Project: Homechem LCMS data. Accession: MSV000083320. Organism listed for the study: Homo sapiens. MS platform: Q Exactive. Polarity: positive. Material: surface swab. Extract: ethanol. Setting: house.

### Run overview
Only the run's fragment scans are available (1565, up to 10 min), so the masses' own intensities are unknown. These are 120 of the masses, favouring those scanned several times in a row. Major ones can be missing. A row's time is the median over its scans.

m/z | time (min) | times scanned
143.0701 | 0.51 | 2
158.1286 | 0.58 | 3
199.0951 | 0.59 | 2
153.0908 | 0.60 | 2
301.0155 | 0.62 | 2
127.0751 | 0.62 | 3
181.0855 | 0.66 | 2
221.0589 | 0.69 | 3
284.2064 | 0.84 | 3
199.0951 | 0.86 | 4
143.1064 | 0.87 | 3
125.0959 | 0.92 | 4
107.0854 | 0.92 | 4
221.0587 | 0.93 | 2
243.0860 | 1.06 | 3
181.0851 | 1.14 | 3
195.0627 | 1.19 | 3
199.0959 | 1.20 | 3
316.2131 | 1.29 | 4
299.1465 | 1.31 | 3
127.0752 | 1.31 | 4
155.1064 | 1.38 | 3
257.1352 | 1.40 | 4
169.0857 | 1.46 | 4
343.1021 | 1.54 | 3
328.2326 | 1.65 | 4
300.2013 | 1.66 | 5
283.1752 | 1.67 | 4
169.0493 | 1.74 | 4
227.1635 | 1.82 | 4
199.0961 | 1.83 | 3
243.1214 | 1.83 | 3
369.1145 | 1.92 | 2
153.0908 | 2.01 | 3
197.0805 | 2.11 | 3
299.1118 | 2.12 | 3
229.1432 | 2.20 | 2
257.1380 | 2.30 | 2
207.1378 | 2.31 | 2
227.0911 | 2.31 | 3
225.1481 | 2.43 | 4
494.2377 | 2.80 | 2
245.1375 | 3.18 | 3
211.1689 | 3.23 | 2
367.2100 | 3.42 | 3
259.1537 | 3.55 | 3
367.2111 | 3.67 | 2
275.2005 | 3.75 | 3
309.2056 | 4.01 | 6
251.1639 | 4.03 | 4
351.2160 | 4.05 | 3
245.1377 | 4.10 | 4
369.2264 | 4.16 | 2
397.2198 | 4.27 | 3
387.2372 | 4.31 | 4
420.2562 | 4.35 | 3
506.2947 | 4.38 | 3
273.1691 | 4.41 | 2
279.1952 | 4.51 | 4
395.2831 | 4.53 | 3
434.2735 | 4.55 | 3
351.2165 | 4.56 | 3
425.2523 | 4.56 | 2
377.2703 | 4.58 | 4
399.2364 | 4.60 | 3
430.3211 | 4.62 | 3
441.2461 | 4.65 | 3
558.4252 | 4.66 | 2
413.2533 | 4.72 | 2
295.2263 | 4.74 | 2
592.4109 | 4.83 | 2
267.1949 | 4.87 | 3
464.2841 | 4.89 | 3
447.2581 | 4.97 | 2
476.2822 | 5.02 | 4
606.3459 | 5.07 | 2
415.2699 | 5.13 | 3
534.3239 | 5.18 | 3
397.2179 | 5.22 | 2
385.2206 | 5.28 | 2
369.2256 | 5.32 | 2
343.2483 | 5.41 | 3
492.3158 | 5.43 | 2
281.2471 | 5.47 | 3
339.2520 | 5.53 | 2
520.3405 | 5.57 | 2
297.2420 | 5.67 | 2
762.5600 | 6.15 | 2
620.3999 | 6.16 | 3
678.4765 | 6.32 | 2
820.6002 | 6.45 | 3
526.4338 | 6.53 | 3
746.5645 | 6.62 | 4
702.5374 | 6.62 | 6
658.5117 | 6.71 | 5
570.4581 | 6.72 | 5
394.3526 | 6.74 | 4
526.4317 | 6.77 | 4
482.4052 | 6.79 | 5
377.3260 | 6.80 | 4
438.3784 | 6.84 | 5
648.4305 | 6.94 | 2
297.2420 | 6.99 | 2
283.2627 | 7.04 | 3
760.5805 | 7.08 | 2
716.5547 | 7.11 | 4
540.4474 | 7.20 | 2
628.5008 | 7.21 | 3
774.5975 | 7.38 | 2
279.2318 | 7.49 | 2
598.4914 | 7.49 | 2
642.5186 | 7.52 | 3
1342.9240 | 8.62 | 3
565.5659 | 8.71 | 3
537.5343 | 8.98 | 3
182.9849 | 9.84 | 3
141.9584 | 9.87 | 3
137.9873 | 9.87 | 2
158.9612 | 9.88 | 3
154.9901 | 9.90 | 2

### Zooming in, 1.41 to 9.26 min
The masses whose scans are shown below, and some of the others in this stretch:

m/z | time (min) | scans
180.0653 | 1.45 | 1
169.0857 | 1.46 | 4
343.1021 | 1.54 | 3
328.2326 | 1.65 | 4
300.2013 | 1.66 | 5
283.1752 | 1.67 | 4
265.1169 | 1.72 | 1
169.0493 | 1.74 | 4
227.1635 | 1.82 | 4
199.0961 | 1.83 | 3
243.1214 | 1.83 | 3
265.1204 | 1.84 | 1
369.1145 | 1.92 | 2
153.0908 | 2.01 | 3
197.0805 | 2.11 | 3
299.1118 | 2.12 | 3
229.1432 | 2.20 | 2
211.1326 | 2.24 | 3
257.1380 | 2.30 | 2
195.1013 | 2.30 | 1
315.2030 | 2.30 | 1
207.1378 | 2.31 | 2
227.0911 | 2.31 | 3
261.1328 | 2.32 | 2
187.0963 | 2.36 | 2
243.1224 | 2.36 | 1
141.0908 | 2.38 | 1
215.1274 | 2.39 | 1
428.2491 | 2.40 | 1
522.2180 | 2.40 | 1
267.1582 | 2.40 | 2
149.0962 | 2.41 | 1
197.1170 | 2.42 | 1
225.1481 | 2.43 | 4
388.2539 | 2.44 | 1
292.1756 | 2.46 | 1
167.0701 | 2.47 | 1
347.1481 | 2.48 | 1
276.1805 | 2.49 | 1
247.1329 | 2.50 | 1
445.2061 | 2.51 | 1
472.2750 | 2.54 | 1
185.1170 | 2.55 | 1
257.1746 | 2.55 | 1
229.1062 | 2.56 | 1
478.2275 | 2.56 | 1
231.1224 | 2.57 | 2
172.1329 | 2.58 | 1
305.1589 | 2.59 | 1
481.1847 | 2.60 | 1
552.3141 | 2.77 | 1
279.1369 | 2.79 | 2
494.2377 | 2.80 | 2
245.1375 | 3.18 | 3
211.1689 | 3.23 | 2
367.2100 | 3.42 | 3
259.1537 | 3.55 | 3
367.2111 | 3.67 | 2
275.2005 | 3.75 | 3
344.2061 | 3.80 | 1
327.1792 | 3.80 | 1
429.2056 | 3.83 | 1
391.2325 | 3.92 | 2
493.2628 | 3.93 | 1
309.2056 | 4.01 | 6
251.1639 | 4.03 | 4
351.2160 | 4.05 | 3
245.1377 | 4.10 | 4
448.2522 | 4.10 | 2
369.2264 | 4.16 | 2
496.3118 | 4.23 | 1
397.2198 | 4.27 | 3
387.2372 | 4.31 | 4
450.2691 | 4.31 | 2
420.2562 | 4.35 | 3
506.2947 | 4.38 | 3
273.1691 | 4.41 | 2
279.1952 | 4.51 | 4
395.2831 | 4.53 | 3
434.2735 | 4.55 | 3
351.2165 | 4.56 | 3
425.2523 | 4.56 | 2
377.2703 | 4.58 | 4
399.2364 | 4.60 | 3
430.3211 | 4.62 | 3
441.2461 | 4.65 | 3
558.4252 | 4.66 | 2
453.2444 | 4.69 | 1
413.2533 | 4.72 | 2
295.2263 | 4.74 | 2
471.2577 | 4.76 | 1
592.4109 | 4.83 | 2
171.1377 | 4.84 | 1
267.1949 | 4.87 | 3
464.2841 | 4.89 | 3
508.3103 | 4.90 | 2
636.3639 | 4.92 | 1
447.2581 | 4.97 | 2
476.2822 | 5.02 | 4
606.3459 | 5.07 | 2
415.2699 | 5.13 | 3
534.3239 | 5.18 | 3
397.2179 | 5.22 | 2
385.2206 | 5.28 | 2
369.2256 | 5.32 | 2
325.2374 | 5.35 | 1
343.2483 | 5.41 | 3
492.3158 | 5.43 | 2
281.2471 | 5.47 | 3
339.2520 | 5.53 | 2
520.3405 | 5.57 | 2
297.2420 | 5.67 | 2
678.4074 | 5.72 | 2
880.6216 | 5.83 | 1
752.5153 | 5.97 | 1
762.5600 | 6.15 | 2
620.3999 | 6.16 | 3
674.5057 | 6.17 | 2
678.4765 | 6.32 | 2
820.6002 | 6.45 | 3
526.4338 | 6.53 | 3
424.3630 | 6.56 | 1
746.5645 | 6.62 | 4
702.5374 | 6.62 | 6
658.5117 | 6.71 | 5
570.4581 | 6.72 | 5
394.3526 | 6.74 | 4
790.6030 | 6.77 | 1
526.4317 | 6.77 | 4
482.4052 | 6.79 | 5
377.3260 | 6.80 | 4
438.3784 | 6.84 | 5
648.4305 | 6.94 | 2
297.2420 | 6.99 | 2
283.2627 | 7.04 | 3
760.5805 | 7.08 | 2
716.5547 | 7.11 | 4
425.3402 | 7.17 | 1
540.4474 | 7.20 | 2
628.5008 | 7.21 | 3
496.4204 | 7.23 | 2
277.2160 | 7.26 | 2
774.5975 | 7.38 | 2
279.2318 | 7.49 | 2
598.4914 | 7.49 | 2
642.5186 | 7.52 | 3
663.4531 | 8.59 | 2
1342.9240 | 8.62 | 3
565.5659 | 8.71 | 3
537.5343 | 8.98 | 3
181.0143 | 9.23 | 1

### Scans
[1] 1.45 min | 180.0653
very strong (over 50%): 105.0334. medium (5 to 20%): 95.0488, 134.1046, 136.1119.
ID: Ion formula C9H10NO3+; adduct and structure open. Likely class: Benzene and substituted derivatives.
Peaks:
95.0488 = C6H7O+
105.0334 = C7H5O+

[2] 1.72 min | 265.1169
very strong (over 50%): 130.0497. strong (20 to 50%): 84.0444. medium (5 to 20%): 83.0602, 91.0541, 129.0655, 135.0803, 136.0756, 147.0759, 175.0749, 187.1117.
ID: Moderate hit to Phenylacetylglutamine, N=C(O)CCC(N=C(O)Cc1ccccc1)C(=O)O; C13H16N2O4 as [M+H]+. The formula is firmer than the structure. Compound class: Carboxylic acids and derivatives.
Peaks:
83.0602 = C4H7N2+
84.0444 = C4H6NO+
91.0541 = C7H7+
129.0655 = C5H9N2O2+
130.0497 = C5H8NO3+
136.0756 = C8H10NO+
147.0759 = C5H11N2O3+

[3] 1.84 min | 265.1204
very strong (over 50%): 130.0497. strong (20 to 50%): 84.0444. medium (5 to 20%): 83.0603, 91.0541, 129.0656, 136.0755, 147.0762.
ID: Tentative formulas, best first: C10H21N2O4S+ 0.12. Small ions: 147.0762 C5H11N2O3+, 130.0497 C5H8NO3+, 129.0656 C5H9N2O2+, 91.0541 C7H7+, 84.0444 C4H6NO+, 83.0603 C4H7N2+.

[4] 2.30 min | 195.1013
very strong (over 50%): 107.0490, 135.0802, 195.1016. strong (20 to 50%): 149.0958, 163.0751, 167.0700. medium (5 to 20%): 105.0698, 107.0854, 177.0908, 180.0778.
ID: Ion formula C11H15O3+; adduct and structure open.
Peaks:
105.0698 = C8H9+
107.0490 = C7H7O+
107.0854 = C8H11+
149.0958 = C10H13O+
163.0751 = C10H11O2+
167.0700 = C9H11O3+
177.0908 = C11H13O2+
180.0778 = C10H12O3+•
195.1016 = C11H15O3+ (precursor)

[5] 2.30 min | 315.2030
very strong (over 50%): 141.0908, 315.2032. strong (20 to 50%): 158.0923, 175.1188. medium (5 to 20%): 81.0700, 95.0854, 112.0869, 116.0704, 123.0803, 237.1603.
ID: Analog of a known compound (CCCC=CC(=O)NC(CCCNC(=N)N)C(=O)O); mass difference +44.0262, +C2H4O. So [M+H]+ of C14H26N4O4. Treat the relationship as a lead only.
Peaks:
112.0869 = C5H10N3+
116.0704 = C5H10NO2+
123.0803 = C8H11O+
141.0908 = C8H13O2+
158.0923 = C6H12N3O2+
175.1188 = C6H15N4O2+
237.1603 = C13H21N2O2+
315.2032 = C14H27N4O4+ (precursor)

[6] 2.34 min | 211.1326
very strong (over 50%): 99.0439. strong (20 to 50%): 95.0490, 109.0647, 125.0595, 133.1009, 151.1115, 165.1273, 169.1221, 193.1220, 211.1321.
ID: Ion formula C12H19O3+; adduct and structure open.
Peaks:
95.0490 = C6H7O+
99.0439 = C5H7O2+
109.0647 = C7H9O+
125.0595 = C7H9O2+
133.1009 = C10H13+
151.1115 = C10H15O+
165.1273 = C11H17O+
169.1221 = C10H17O2+
193.1220 = C12H17O2+
211.1321 = C12H19O3+ (precursor)

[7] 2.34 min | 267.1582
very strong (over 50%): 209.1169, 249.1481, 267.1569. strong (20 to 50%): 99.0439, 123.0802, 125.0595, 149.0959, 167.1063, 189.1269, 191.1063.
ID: Ion formula C15H23O4+; adduct and structure open.
Peaks:
99.0439 = C5H7O2+
123.0802 = C8H11O+
125.0595 = C7H9O2+
149.0959 = C10H13O+
167.1063 = C10H15O2+
189.1269 = C13H17O+
191.1063 = C12H15O2+
209.1169 = C12H17O3+
249.1481 = C15H21O3+
267.1569 = C15H23O4+ (precursor)

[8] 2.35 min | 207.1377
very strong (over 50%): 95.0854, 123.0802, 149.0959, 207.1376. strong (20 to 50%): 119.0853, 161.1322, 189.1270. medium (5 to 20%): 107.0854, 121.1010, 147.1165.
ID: Ion formula C13H19O2+; adduct and structure open.
Peaks:
95.0854 = C7H11+
107.0854 = C8H11+
119.0853 = C9H11+
121.1010 = C9H13+
123.0802 = C8H11O+
147.1165 = C11H15+
149.0959 = C10H13O+
161.1322 = C12H17+
189.1270 = C13H17O+
207.1376 = C13H19O2+ (precursor)

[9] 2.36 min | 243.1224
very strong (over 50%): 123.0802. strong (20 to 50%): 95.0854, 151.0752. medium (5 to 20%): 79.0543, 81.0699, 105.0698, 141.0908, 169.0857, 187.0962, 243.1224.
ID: Ion formula C12H19O5+; adduct and structure open.
Peaks:
79.0543 = C6H7+
81.0699 = C6H9+
95.0854 = C7H11+
105.0698 = C8H9+
123.0802 = C8H11O+
141.0908 = C8H13O2+
151.0752 = C9H11O2+
169.0857 = C9H13O3+
187.0962 = C9H15O4+
243.1224 = C12H19O5+ (precursor)

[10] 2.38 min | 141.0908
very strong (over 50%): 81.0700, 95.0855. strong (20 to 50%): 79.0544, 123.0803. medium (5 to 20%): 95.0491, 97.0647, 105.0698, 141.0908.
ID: Level 3: related to the [M+H]+ ion of Terrein, CC=CC1=CC(=O)C(O)C1O, with +H2 -O (-13.9793 Da). So [M+H]+ of C8H12O2. Suggests a carbonyl reduced to CH2.
Peaks:
79.0544 = C6H7+
81.0700 = C6H9+
95.0491 = C6H7O+
95.0855 = C7H11+
97.0647 = C6H9O+
105.0698 = C8H9+
123.0803 = C8H11O+
141.0908 = C8H13O2+ (precursor)

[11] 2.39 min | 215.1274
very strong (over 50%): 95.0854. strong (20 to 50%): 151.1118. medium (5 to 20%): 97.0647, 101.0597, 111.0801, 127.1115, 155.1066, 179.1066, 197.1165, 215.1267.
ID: Ion formula C11H19O4+; adduct and structure open.
Peaks:
95.0854 = C7H11+
97.0647 = C6H9O+
101.0597 = C5H9O2+
111.0801 = C7H11O+
127.1115 = C8H15O+
151.1118 = C10H15O+
155.1066 = C9H15O2+
179.1066 = C11H15O2+
197.1165 = C11H17O3+
215.1267 = C11H19O4+ (precursor)

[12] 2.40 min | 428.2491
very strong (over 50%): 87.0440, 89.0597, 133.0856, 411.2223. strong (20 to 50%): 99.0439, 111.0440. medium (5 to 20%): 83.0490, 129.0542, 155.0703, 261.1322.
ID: C18H38NO10+; most likely C18H34O10 as [M+NH4]+. No structure assigned.
Peaks:
83.0490 = C5H7O+
87.0440 = C4H7O2+
89.0597 = C4H9O2+
99.0439 = C5H7O2+
111.0440 = C6H7O2+
129.0542 = C6H9O3+
133.0856 = C6H13O3+
155.0703 = C8H11O3+
411.2223 = C18H35O10+

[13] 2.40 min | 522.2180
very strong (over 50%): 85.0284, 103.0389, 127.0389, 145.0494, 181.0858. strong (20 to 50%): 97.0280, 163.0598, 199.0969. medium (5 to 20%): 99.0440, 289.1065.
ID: C22H36NO13+; most likely C22H32O13 as [M+NH4]+. No structure assigned.
Peaks:
85.0284 = C4H5O2+
97.0280 = C5H5O2+
99.0440 = C5H7O2+
103.0389 = C4H7O3+
127.0389 = C6H7O3+
145.0494 = C6H9O4+
163.0598 = C6H11O5+
181.0858 = C10H13O3+
199.0969 = C10H15O4+

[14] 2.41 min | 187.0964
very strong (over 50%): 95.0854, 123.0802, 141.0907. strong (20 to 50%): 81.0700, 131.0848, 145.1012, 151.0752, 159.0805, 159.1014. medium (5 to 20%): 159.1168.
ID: Ion formula C9H15O4+; adduct and structure open.
Peaks:
81.0700 = C6H9+
95.0854 = C7H11+
123.0802 = C8H11O+
141.0907 = C8H13O2+
151.0752 = C9H11O2+
159.1014 = C8H15O3+

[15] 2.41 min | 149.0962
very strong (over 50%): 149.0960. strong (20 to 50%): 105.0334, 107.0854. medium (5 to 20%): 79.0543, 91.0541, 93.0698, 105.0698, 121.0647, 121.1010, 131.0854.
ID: Ion formula C10H13O+; adduct and structure open.
Peaks:
79.0543 = C6H7+
91.0541 = C7H7+
93.0698 = C7H9+
105.0334 = C7H5O+
105.0698 = C8H9+
107.0854 = C8H11+
121.0647 = C8H9O+
121.1010 = C9H13+
131.0854 = C10H11+
149.0960 = C10H13O+ (precursor)

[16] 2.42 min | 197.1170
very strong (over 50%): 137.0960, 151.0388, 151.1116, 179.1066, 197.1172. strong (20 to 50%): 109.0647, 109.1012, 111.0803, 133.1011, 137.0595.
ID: Ion formula C11H17O3+; adduct and structure open.
Peaks:
109.0647 = C7H9O+
109.1012 = C8H13+
111.0803 = C7H11O+
133.1011 = C10H13+
137.0595 = C8H9O2+
137.0960 = C9H13O+
151.1116 = C10H15O+
179.1066 = C11H15O2+
197.1172 = C11H17O3+ (precursor)

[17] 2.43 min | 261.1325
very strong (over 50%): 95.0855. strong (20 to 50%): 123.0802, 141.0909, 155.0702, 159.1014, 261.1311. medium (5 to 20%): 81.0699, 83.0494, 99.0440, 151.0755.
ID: Best ion formula, uncertain: C12H21O6+.
Peaks:
81.0699 = C6H9+
83.0494 = C5H7O+
95.0855 = C7H11+
99.0440 = C5H7O2+
123.0802 = C8H11O+
141.0909 = C8H13O2+
151.0755 = C9H11O2+
155.0702 = C8H11O3+
159.1014 = C8H15O3+
261.1311 = C12H21O6+ (precursor)

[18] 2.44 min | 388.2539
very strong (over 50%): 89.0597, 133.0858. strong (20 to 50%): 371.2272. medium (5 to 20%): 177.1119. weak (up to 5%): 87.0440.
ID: Best structure, with high confidence: Octaethylene glycol, OCCOCCOCCOCCOCCOCCOCCOCCO (C16H34O9, [M+NH4]+). Likely class: Organooxygen compounds.
Peaks:
87.0440 = C4H7O2+
89.0597 = C4H9O2+
133.0858 = C6H13O3+
177.1119 = C8H17O4+
371.2272 = C16H35O9+
Ranked candidates for C16H34O9 [M+NH4]+:
Octaethylene glycol, OCCOCCOCCOCCOCCOCCOCCOCCO: 0.91
something else: 0.09

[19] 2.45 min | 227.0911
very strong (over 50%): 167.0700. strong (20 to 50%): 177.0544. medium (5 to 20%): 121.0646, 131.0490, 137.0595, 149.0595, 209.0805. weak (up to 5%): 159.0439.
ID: Ion formula C11H15O5+; adduct and structure open.
Peaks:
121.0646 = C8H9O+
131.0490 = C9H7O+
137.0595 = C8H9O2+
149.0595 = C9H9O2+
159.0439 = C10H7O2+
167.0700 = C9H11O3+
177.0544 = C10H9O3+
209.0805 = C11H13O4+

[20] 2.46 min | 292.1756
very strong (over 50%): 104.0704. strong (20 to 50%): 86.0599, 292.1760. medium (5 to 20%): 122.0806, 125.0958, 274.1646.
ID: C13H26NO6+; most likely C13H25NO6 as [M+H]+. No structure assigned.
Peaks:
86.0599 = C4H8NO+
104.0704 = C4H10NO2+
122.0806 = C4H12NO3+
274.1646 = C13H24NO5+
292.1760 = C13H26NO6+ (precursor)
Ranked candidates for C13H25NO6 [M+H]+:
O=C(O)CCCCCCCC(=O)NC(CO)(CO)CO (in silico): 0.20
something else: 0.80

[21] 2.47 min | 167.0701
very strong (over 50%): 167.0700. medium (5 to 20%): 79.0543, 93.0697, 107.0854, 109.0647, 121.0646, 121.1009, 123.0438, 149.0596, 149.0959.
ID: Ion formula C9H11O3+; adduct and structure open.
Peaks:
79.0543 = C6H7+
93.0697 = C7H9+
109.0647 = C7H9O+
121.0646 = C8H9O+
123.0438 = C7H7O2+
149.0596 = C9H9O2+
167.0700 = C9H11O3+ (precursor)

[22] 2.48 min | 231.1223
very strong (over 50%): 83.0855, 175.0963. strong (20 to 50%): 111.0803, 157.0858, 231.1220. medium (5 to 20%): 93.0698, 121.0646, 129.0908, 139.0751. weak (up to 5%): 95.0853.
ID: Ion formula C11H19O5+; adduct and structure open.
Peaks:
83.0855 = C6H11+
93.0698 = C7H9+
95.0853 = C7H11+
111.0803 = C7H11O+
121.0646 = C8H9O+
129.0908 = C7H13O2+
139.0751 = C8H11O2+
157.0858 = C8H13O3+
175.0963 = C8H15O4+
231.1220 = C11H19O5+ (precursor)
Ranked candidates for C11H18O5 [M+H]+:
8-(oxiran-2-ylmethoxy)-8-oxooctanoic acid, O=C(O)CCCCCCC(=O)OCC1CO1: 0.24
O=C1CCCCCCC(=O)OC(CO)CO1 (in silico): 0.03
something else: 0.73

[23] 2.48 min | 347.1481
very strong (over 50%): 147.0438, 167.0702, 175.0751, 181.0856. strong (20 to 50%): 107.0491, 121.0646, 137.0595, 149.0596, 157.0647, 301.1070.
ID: Ion formula C19H23O6+; adduct and structure open.
Peaks:
107.0491 = C7H7O+
121.0646 = C8H9O+
137.0595 = C8H9O2+
147.0438 = C9H7O2+
149.0596 = C9H9O2+
157.0647 = C11H9O+
167.0702 = C9H11O3+
175.0751 = C11H11O2+
181.0856 = C10H13O3+
301.1070 = C17H17O5+

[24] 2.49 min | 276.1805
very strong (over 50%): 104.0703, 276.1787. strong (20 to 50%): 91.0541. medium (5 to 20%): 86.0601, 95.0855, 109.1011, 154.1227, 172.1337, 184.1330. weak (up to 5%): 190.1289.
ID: Best ion formula, uncertain: C13H26NO5+.
Peaks:
86.0601 = C4H8NO+
91.0541 = C7H7+
95.0855 = C7H11+
104.0703 = C4H10NO2+
109.1011 = C8H13+
154.1227 = C9H16NO+
172.1337 = C9H18NO2+
184.1330 = C10H18NO2+
276.1787 = C13H26NO5+ (precursor)

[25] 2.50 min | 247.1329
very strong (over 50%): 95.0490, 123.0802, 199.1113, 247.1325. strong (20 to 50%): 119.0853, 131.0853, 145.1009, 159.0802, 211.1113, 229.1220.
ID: Ion formula C15H19O3+; adduct and structure open.
Peaks:
95.0490 = C6H7O+
119.0853 = C9H11+
123.0802 = C8H11O+
131.0853 = C10H11+
145.1009 = C11H13+
159.0802 = C11H11O+
199.1113 = C14H15O+
211.1113 = C15H15O+
229.1220 = C15H17O2+
247.1325 = C15H19O3+ (precursor)

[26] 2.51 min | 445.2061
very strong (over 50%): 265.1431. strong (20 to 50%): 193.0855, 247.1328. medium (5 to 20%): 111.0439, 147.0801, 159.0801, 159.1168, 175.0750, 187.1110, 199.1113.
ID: Level 2: C21H32O10 | [M+H]+ | CC(C=CC1(O)C2(C)COC1(C)CC(OC1OC(CO)C(O)C(O)C1O)C2)=CC(=O)O Stereochemistry is not determined. Compound class: Lipids and lipid-like molecules > Prenol lipids.
Peaks:
111.0439 = C6H7O2+
147.0801 = C10H11O+
159.0801 = C11H11O+
159.1168 = C12H15+
175.0750 = C11H11O2+
187.1110 = C13H15O+
193.0855 = C11H13O3+
199.1113 = C14H15O+
247.1328 = C15H19O3+
265.1431 = C15H21O4+

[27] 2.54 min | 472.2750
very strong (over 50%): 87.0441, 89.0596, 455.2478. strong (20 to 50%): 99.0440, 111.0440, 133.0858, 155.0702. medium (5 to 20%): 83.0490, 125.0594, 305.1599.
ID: C20H42NO11+; most likely C20H38O11 as [M+NH4]+. No structure assigned.
Peaks:
83.0490 = C5H7O+
87.0441 = C4H7O2+
89.0596 = C4H9O2+
99.0440 = C5H7O2+
111.0440 = C6H7O2+
125.0594 = C7H9O2+
133.0858 = C6H13O3+
155.0702 = C8H11O3+
455.2478 = C20H39O11+
Ranked candidates for C20H38O11 [M+NH4]+:
OCCOCCOCCOCCOC1COC2C(OCCOCCOCCO)COC12 (in silico): 0.12
OCCOCCOCCOCCOC=COC=COCCOCCOCCOCCO (in silico): 0.03
something else: 0.85

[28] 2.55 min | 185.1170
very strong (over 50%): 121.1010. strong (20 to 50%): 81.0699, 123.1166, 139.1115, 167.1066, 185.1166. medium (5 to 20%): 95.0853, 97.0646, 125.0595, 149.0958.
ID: Ion formula C10H17O3+; adduct and structure open.
Peaks:
81.0699 = C6H9+
95.0853 = C7H11+
97.0646 = C6H9O+
121.1010 = C9H13+
123.1166 = C9H15+
125.0595 = C7H9O2+
139.1115 = C9H15O+
149.0958 = C10H13O+
167.1066 = C10H15O2+
185.1166 = C10H17O3+ (precursor)

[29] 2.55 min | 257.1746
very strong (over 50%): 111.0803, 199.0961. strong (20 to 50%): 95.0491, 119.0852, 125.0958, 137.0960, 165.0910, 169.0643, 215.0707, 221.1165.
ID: Ion formula C14H25O4+; adduct and structure open.
Peaks:
95.0491 = C6H7O+
111.0803 = C7H11O+
119.0852 = C9H11+
137.0960 = C9H13O+
199.0961 = C10H15O4+

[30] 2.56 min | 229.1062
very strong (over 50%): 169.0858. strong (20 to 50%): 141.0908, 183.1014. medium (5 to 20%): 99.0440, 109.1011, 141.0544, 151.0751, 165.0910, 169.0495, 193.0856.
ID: C11H17O5+; most likely C11H16O5 as [M+H]+. No structure assigned.
Peaks:
99.0440 = C5H7O2+
109.1011 = C8H13+
141.0544 = C7H9O3+
141.0908 = C8H13O2+
151.0751 = C9H11O2+
165.0910 = C10H13O2+
169.0495 = C8H9O4+
169.0858 = C9H13O3+
183.1014 = C10H15O3+
193.0856 = C11H13O3+

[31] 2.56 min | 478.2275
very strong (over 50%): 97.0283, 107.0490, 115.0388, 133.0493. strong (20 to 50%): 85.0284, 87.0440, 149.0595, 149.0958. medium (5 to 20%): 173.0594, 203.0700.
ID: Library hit: C1(OCC2OC(OC(C)CCc3ccc(O)cc3)C(O)C(O)C2O)OCC(O)(CO)C1O; C21H32O11; [M+NH4]+. No standard was run, so an isomer is possible. Belongs to Fatty Acyls.
Peaks:
85.0284 = C4H5O2+
87.0440 = C4H7O2+
97.0283 = C5H5O2+
107.0490 = C7H7O+
115.0388 = C5H7O3+
133.0493 = C5H9O4+
149.0595 = C9H9O2+
149.0958 = C10H13O+
173.0594 = C11H9O2+
203.0700 = C12H11O3+

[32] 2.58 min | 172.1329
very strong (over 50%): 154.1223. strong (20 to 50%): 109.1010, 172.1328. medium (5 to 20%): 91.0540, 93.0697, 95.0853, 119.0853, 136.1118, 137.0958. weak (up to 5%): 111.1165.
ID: [M+H]+ of gabapentin (C9H17NO2); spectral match. NCC1(CC(=O)O)CCCCC1. Compound class: Carboxylic acids and derivatives.
Peaks:
91.0540 = C7H7+
93.0697 = C7H9+
95.0853 = C7H11+
109.1010 = C8H13+
119.0853 = C9H11+
136.1118 = C9H14N+
137.0958 = C9H13O+
154.1223 = C9H16NO+
172.1328 = C9H18NO2+ (precursor)

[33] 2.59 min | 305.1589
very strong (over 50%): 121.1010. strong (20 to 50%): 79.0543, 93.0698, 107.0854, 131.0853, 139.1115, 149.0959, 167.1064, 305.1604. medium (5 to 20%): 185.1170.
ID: C14H25O7+; most likely C14H24O7 as [M+H]+. No structure assigned.
Peaks:
79.0543 = C6H7+
93.0698 = C7H9+
107.0854 = C8H11+
121.1010 = C9H13+
131.0853 = C10H11+
139.1115 = C9H15O+
149.0959 = C10H13O+
167.1064 = C10H15O2+
185.1170 = C10H17O3+
305.1604 = C14H25O7+ (precursor)

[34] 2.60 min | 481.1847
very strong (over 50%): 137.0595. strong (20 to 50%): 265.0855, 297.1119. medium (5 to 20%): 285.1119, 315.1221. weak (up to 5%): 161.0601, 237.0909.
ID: Best ion formula, uncertain: C27H29O8+.
Peaks:
137.0595 = C8H9O2+
161.0601 = C10H9O2+
237.0909 = C16H13O2+
265.0855 = C17H13O3+
285.1119 = C17H17O4+
297.1119 = C18H17O4+
315.1221 = C18H19O5+

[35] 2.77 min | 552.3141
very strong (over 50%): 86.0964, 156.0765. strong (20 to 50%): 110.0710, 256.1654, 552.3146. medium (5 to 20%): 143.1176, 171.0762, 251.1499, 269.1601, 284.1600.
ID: Ion formula C25H42N7O7+; adduct and structure open. Likely class: Polypeptides.
Peaks:
86.0964 = C5H12N+
110.0710 = C5H8N3+
143.1176 = C7H15N2O+
156.0765 = C6H10N3O2+
171.0762 = C7H11N2O3+
251.1499 = C12H19N4O2+
256.1654 = C12H22N3O3+
284.1600 = C13H22N3O4+
552.3146 = C25H42N7O7+ (precursor)

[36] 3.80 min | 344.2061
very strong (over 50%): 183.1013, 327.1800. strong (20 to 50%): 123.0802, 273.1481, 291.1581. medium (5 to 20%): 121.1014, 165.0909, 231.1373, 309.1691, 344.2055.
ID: Ion formula C17H30NO6+; adduct and structure open.
Peaks:
121.1014 = C9H13+
123.0802 = C8H11O+
165.0909 = C10H13O2+
183.1013 = C10H15O3+
231.1373 = C15H19O2+
273.1481 = C17H21O3+
291.1581 = C17H23O4+
309.1691 = C17H25O5+
327.1800 = C17H27O6+
344.2055 = C17H30NO6+ (precursor)

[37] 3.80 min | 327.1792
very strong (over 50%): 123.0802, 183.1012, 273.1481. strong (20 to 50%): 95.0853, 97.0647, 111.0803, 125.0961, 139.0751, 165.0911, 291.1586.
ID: Ion formula C17H27O6+; adduct and structure open.
Peaks:
95.0853 = C7H11+
97.0647 = C6H9O+
111.0803 = C7H11O+
123.0802 = C8H11O+
139.0751 = C8H11O2+
165.0911 = C10H13O2+
183.1012 = C10H15O3+
273.1481 = C17H21O3+
291.1586 = C17H23O4+

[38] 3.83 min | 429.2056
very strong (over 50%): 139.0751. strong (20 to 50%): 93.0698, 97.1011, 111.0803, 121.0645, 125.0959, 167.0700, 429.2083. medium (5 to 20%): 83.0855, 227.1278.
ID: Level 4: C28H29O4+.
Peaks:
83.0855 = C6H11+
93.0698 = C7H9+
97.1011 = C7H13+
111.0803 = C7H11O+
121.0645 = C8H9O+
139.0751 = C8H11O2+
167.0700 = C9H11O3+
227.1278 = C12H19O4+
429.2083 = C28H29O4+ (precursor)

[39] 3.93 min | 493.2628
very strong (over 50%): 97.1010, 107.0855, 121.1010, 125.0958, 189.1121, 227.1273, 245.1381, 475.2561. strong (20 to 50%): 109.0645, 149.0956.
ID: C23H41O11+; most likely C23H40O11 as [M+H]+. No structure assigned.
Peaks:
97.1010 = C7H13+
107.0855 = C8H11+
109.0645 = C7H9O+
121.1010 = C9H13+
149.0956 = C10H13O+
189.1121 = C9H17O4+
227.1273 = C12H19O4+
245.1381 = C12H21O5+

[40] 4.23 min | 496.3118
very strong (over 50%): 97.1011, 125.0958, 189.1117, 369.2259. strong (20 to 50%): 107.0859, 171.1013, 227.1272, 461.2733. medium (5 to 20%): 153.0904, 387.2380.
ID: C23H46NO10+; most likely C23H42O10 as [M+NH4]+. No structure assigned.
Peaks:
97.1011 = C7H13+
107.0859 = C8H11+
153.0904 = C9H13O2+
171.1013 = C9H15O3+
189.1117 = C9H17O4+
227.1272 = C12H19O4+
369.2259 = C20H33O6+
387.2380 = C20H35O7+
461.2733 = C23H41O9+

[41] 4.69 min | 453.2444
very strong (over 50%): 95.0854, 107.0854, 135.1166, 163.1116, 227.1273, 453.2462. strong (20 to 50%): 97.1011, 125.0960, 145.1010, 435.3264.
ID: Ion formula C22H38NaO8+; adduct and structure open. Another ion of the same compound would help confirm this.
Peaks:
95.0854 = C7H11+
97.1011 = C7H13+
107.0854 = C8H11+
135.1166 = C10H15+
145.1010 = C11H13+
163.1116 = C11H15O+
227.1273 = C12H19O4+
453.2462 = C22H38NaO8+ (precursor)

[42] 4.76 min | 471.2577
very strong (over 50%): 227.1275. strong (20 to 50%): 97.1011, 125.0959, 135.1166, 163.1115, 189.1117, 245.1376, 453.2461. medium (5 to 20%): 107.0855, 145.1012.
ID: Best ion formula, uncertain: C24H39O9+.
Peaks:
97.1011 = C7H13+
107.0855 = C8H11+
135.1166 = C10H15+
145.1012 = C11H13+
163.1115 = C11H15O+
189.1117 = C9H17O4+
227.1275 = C12H19O4+
245.1376 = C12H21O5+
453.2461 = C24H37O8+

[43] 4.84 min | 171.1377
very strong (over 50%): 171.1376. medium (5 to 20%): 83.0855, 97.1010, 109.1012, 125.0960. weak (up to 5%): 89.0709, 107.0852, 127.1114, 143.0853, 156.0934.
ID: Tentatively the lipid FA 8:1 ethyl ester (C10H18O2, [M+H]+).
Peaks:
83.0855 = C6H11+
97.1010 = C7H13+
107.0852 = C8H11+
109.1012 = C8H13+
127.1114 = C8H15O+
171.1376 = C10H19O2+ (precursor)

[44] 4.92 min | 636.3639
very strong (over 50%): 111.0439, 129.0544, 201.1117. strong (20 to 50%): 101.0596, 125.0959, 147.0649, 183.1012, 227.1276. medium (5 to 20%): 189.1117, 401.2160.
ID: Tentative formulas, best first: C34H55NO8P+ 0.24. Small ions: 147.0649 C6H11O4+, 129.0544 C6H9O3+, 111.0439 C6H7O2+, 101.0596 C5H9O2+.

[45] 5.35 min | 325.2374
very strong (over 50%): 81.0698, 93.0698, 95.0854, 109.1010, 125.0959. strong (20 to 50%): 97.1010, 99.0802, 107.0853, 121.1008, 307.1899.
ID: Ion formula C19H33O4+; adduct and structure open.
Peaks:
81.0698 = C6H9+
93.0698 = C7H9+
95.0854 = C7H11+
97.1010 = C7H13+
99.0802 = C6H11O+
107.0853 = C8H11+
109.1010 = C8H13+
121.1008 = C9H13+

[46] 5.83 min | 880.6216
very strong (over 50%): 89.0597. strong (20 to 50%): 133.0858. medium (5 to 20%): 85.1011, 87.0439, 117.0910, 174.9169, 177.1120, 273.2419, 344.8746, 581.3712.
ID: C42H90NO17+; most likely C42H86O17 as [M+NH4]+. No structure assigned. This scan alone may not settle the call.
Peaks:
85.1011 = C6H13+
87.0439 = C4H7O2+
89.0597 = C4H9O2+
117.0910 = C6H13O2+
133.0858 = C6H13O3+
177.1120 = C8H17O4+
273.2419 = C16H33O3+
Ranked candidates for C42H86O17 [M+NH4]+:
CCCCCCCCCCOCCOCCOCCOCCOCCOCCOCCOCCOCCOCCOCCOCCOCCOCCOCCOCCO: 0.34
something else: 0.66

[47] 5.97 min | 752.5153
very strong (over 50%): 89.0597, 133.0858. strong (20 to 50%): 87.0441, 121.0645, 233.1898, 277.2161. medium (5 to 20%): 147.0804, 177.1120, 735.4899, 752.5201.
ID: C38H74NO13+; most likely C38H70O13 as [M+NH4]+. No structure assigned.
Peaks:
87.0441 = C4H7O2+
89.0597 = C4H9O2+
121.0645 = C8H9O+
133.0858 = C6H13O3+
147.0804 = C10H11O+
177.1120 = C8H17O4+
233.1898 = C16H25O+
277.2161 = C18H29O2+
735.4899 = C38H71O13+
752.5201 = C38H74NO13+ (precursor)
Ranked candidates for C38H70O13 [M+NH4]+:
CC(C)(C)CC(C)(C)c1ccc(OCCOCCOCCOCCOCCOCCOCCOCCOCCOCCOCCOCCO)cc1: 0.48
CCCCCCCCc1ccc(OCCOCCOCCOCCOCCOCCOCCOCCOCCOCCOCCOCCO)cc1: 0.12
something else: 0.40

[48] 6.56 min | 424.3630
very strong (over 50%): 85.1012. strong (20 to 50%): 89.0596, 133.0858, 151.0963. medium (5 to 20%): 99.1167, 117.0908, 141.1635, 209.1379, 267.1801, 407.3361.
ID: C22H50NO6+; most likely C22H46O6 as [M+NH4]+. No structure assigned. Likely class: Organooxygen compounds.
Peaks:
85.1012 = C6H13+
99.1167 = C7H15+
117.0908 = C6H13O2+
141.1635 = C10H21+
151.0963 = C6H15O4+
209.1379 = C9H21O5+
267.1801 = C12H27O6+
407.3361 = C22H47O6+
Ranked candidates for C22H46O6 [M+NH4]+:
CCCCCCCCCCOCC(C)OCC(C)OCCOCCOCCO (in silico): 0.17
something else: 0.83

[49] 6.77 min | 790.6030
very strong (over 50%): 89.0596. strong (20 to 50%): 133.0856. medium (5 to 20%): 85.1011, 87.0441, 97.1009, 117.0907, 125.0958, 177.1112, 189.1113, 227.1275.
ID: Small ions: 133.0856 C6H13O3+, 117.0907 C6H13O2+, 97.1009 C7H13+, 89.0596 C4H9O2+, 87.0441 C4H7O2+, 85.1011 C6H13+.

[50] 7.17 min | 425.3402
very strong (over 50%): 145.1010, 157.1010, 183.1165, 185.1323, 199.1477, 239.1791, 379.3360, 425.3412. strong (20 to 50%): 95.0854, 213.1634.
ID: Ion formula C29H45O2+; adduct and structure open.
Peaks:
95.0854 = C7H11+
145.1010 = C11H13+
157.1010 = C12H13+
183.1165 = C14H15+
185.1323 = C14H17+
199.1477 = C15H19+
213.1634 = C16H21+
239.1791 = C18H23+
379.3360 = C28H43+
425.3412 = C29H45O2+ (precursor)

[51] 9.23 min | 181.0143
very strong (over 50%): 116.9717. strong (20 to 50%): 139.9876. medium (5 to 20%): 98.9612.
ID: Likely inorganic or metal-containing ion.

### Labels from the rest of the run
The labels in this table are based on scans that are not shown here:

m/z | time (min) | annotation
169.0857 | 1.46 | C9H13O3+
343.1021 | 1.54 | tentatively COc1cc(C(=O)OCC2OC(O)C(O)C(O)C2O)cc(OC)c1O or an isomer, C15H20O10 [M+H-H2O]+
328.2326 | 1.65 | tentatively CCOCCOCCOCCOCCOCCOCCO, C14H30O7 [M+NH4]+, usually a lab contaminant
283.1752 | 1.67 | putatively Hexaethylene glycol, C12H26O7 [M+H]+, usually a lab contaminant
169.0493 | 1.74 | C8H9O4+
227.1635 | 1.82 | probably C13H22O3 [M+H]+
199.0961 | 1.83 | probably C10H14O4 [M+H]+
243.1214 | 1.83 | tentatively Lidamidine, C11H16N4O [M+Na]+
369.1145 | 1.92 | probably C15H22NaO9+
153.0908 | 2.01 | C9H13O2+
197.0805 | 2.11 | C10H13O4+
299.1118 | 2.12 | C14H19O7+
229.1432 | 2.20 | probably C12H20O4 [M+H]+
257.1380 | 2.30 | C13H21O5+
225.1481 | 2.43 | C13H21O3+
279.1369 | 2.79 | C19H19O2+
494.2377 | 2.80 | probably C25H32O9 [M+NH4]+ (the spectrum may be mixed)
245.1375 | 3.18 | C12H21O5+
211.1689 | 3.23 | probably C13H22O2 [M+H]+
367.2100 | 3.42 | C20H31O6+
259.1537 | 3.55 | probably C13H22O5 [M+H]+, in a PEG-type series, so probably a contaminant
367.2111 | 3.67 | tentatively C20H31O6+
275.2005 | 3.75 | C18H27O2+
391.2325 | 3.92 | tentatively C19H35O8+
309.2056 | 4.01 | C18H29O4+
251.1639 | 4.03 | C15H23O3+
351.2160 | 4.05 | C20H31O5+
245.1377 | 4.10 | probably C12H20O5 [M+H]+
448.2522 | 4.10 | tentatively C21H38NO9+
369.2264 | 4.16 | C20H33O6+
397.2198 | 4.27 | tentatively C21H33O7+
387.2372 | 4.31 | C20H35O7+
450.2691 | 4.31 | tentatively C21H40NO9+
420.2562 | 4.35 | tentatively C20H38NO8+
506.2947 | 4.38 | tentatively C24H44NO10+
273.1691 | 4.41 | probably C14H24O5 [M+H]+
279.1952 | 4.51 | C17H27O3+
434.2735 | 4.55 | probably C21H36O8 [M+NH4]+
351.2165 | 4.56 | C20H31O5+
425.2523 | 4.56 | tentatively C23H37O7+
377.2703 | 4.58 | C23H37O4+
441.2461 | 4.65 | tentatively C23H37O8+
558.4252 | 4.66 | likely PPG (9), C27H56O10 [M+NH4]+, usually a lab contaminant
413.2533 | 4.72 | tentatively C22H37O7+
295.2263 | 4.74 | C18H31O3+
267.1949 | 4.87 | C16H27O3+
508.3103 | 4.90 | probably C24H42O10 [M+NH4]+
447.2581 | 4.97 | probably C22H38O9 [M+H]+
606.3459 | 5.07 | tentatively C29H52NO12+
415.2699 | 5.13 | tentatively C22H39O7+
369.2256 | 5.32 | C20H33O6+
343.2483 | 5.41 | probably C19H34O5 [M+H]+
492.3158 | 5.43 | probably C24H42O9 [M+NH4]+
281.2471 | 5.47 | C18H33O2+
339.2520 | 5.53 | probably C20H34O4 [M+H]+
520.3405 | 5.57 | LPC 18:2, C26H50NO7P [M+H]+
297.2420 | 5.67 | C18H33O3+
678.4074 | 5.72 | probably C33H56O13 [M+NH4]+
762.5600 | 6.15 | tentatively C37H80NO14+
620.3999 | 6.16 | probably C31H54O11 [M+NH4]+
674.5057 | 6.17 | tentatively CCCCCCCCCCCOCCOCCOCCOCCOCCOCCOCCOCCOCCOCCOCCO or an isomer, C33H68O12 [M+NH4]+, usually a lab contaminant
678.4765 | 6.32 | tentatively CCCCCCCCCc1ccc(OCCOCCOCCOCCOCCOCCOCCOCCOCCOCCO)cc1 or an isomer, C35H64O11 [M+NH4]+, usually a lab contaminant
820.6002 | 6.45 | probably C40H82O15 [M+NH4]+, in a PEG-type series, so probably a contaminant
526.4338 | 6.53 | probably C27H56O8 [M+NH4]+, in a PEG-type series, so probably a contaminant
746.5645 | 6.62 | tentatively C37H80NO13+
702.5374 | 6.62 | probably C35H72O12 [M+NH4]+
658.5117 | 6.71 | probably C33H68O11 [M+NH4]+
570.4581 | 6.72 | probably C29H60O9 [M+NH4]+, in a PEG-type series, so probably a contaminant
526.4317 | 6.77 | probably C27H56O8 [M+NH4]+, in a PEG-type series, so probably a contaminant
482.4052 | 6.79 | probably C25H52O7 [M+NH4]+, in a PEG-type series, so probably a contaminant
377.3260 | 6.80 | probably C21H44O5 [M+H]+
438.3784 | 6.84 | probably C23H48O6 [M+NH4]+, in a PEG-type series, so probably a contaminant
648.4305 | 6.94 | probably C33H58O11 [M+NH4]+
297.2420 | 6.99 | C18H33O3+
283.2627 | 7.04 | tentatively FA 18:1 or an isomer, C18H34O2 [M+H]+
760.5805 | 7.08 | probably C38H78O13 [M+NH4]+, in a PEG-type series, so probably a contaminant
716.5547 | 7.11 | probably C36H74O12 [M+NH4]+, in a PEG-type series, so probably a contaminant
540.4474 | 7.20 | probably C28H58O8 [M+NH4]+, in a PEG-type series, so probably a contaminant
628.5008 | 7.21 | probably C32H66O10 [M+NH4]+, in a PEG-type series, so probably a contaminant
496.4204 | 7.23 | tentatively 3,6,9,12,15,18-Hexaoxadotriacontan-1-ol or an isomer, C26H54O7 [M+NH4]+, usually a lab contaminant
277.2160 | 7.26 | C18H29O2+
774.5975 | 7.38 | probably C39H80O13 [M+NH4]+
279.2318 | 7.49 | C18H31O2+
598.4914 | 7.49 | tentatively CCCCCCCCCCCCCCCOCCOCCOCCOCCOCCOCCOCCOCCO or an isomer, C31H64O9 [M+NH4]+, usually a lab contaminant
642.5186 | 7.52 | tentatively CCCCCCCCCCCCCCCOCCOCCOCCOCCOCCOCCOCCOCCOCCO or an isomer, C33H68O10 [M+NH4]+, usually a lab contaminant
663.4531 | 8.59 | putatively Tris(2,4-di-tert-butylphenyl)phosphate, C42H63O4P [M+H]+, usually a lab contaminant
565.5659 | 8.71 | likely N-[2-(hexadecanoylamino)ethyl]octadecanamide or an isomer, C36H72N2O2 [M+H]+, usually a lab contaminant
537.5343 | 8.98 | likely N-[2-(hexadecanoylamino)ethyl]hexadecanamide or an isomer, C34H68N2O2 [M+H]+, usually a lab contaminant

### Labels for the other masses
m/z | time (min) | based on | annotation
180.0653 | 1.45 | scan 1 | C9H10NO3+
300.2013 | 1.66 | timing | probably [M+NH4]+ of the molecule that gives 283.1752 (putatively Hexaethylene glycol), usually a lab contaminant
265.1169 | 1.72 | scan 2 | tentatively Phenylacetylglutamine or an isomer, C13H16N2O4 [M+H]+
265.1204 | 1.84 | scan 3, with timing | probably [M+K]+ of the molecule that gives 227.1635 (C13H22O3)
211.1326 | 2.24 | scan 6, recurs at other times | C12H19O3+ (perhaps background, or a peak's tail)
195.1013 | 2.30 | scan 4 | C11H15O3+
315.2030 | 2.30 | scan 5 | probably C14H26N4O4 [M+H]+
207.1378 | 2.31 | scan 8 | C13H19O2+
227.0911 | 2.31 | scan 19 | C11H15O5+
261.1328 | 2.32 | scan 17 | tentatively C12H21O6+
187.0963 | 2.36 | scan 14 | C9H15O4+
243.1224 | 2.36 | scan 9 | C12H19O5+
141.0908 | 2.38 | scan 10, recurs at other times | probably C8H12O2 [M+H]+ (perhaps background, or a peak's tail)
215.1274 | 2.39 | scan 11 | C11H19O4+
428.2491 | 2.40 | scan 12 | probably C18H34O10 [M+NH4]+, in a PEG-type series, so probably a contaminant
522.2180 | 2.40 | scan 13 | probably C22H32O13 [M+NH4]+
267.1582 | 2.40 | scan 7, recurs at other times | C15H23O4+ (perhaps background, or a peak's tail)
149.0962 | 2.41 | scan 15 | C10H13O+
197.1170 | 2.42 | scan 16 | C11H17O3+
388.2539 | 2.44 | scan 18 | Octaethylene glycol, C16H34O9 [M+NH4]+, usually a lab contaminant
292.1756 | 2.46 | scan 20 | probably C13H25NO6 [M+H]+
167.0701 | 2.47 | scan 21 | C9H11O3+
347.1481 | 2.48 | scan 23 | C19H23O6+
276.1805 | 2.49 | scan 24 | tentatively C13H26NO5+
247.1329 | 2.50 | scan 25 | C15H19O3+
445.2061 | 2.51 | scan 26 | putatively CC(C=CC1(O)C2(C)COC1(C)CC(OC1OC(CO)C(O)C(O)C1O)C2)=CC(=O)O or an isomer, C21H32O10 [M+H]+
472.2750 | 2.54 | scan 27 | probably C20H38O11 [M+NH4]+, in a PEG-type series, so probably a contaminant
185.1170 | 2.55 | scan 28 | C10H17O3+
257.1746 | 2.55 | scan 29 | C14H25O4+
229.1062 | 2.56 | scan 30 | probably C11H16O5 [M+H]+
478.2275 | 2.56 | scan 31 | putatively CC(CCc1ccc(O)cc1)OC1OC(COC2OCC(O)(CO)C2O)C(O)C(O)C1O or an isomer, C21H32O11 [M+NH4]+
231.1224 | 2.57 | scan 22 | C11H19O5+
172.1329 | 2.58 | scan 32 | putatively gabapentin, C9H17NO2 [M+H]+
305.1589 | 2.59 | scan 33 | probably C14H24O7 [M+H]+
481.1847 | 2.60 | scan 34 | tentatively C27H29O8+
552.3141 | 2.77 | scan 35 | C25H42N7O7+
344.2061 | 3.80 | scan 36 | C17H30NO6+
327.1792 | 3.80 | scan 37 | C17H27O6+
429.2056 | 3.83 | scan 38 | C28H29O4+
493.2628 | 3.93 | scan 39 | probably C23H40O11 [M+H]+
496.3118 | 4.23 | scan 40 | probably C23H42O10 [M+NH4]+
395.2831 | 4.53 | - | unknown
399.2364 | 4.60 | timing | probably [M+H-H2O]+ of the molecule that gives 434.2735 (C21H36O8)
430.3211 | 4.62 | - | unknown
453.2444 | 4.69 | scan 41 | probably C22H38NaO8+
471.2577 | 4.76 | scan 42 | tentatively C24H39O9+
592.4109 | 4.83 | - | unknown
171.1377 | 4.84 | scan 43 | tentatively FA 8:1 ethyl ester, C10H18O2 [M+H]+
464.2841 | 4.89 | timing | probably [M+NH4]+ of the molecule that gives 447.2581 (C22H38O9)
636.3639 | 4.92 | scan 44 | unknown
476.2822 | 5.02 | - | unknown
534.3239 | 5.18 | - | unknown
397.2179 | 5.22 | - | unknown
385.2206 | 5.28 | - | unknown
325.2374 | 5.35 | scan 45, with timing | probably [M+H-H2O]+ of the molecule that gives 343.2483 (C19H34O5)
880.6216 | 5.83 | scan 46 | probably C42H86O17 [M+NH4]+
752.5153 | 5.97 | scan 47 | probably C38H70O13 [M+NH4]+, in a PEG-type series, so probably a contaminant
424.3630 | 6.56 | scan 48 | probably C22H46O6 [M+NH4]+, in a PEG-type series, so probably a contaminant
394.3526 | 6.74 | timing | probably [M+NH4]+ of the molecule that gives 377.3260 (C21H44O5)
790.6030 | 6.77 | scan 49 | unknown
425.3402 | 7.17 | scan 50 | C29H45O2+
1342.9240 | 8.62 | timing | probably [2M+NH4]+ of the molecule that gives 663.4531 (putatively Tris(2,4-di-tert-butylphenyl)phosphate), usually a lab contaminant
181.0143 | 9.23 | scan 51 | probably an inorganic or metal-containing ion

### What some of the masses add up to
- At 1.67 min, 2 masses probably come from one molecule, putatively Hexaethylene glycol (C12H26O7), usually a lab contaminant: 283.1752 [M+H]+ and 300.2013 [M+NH4]+.
- At 1.82 min, 2 masses probably come from one molecule, C13H22O3: 227.1635 [M+H]+ and 265.1204 [M+K]+.
- At 4.55 min, 2 masses probably come from one molecule, C21H36O8: 434.2735 [M+NH4]+ and 399.2364 [M+H-H2O]+.
- At 4.97 min, 2 masses probably come from one molecule, C22H38O9: 447.2581 [M+H]+ and 464.2841 [M+NH4]+.
- At 5.41 min, 2 masses probably come from one molecule, C19H34O5: 343.2483 [M+H]+ and 325.2374 [M+H-H2O]+.
- At 6.80 min, 2 masses probably come from one molecule, C21H44O5: 377.3260 [M+H]+ and 394.3526 [M+NH4]+.
- At 8.59 min, 2 masses probably come from one molecule, putatively Tris(2,4-di-tert-butylphenyl)phosphate (C42H63O4P), usually a lab contaminant: 663.4531 [M+H]+ and 1342.9240 [2M+NH4]+.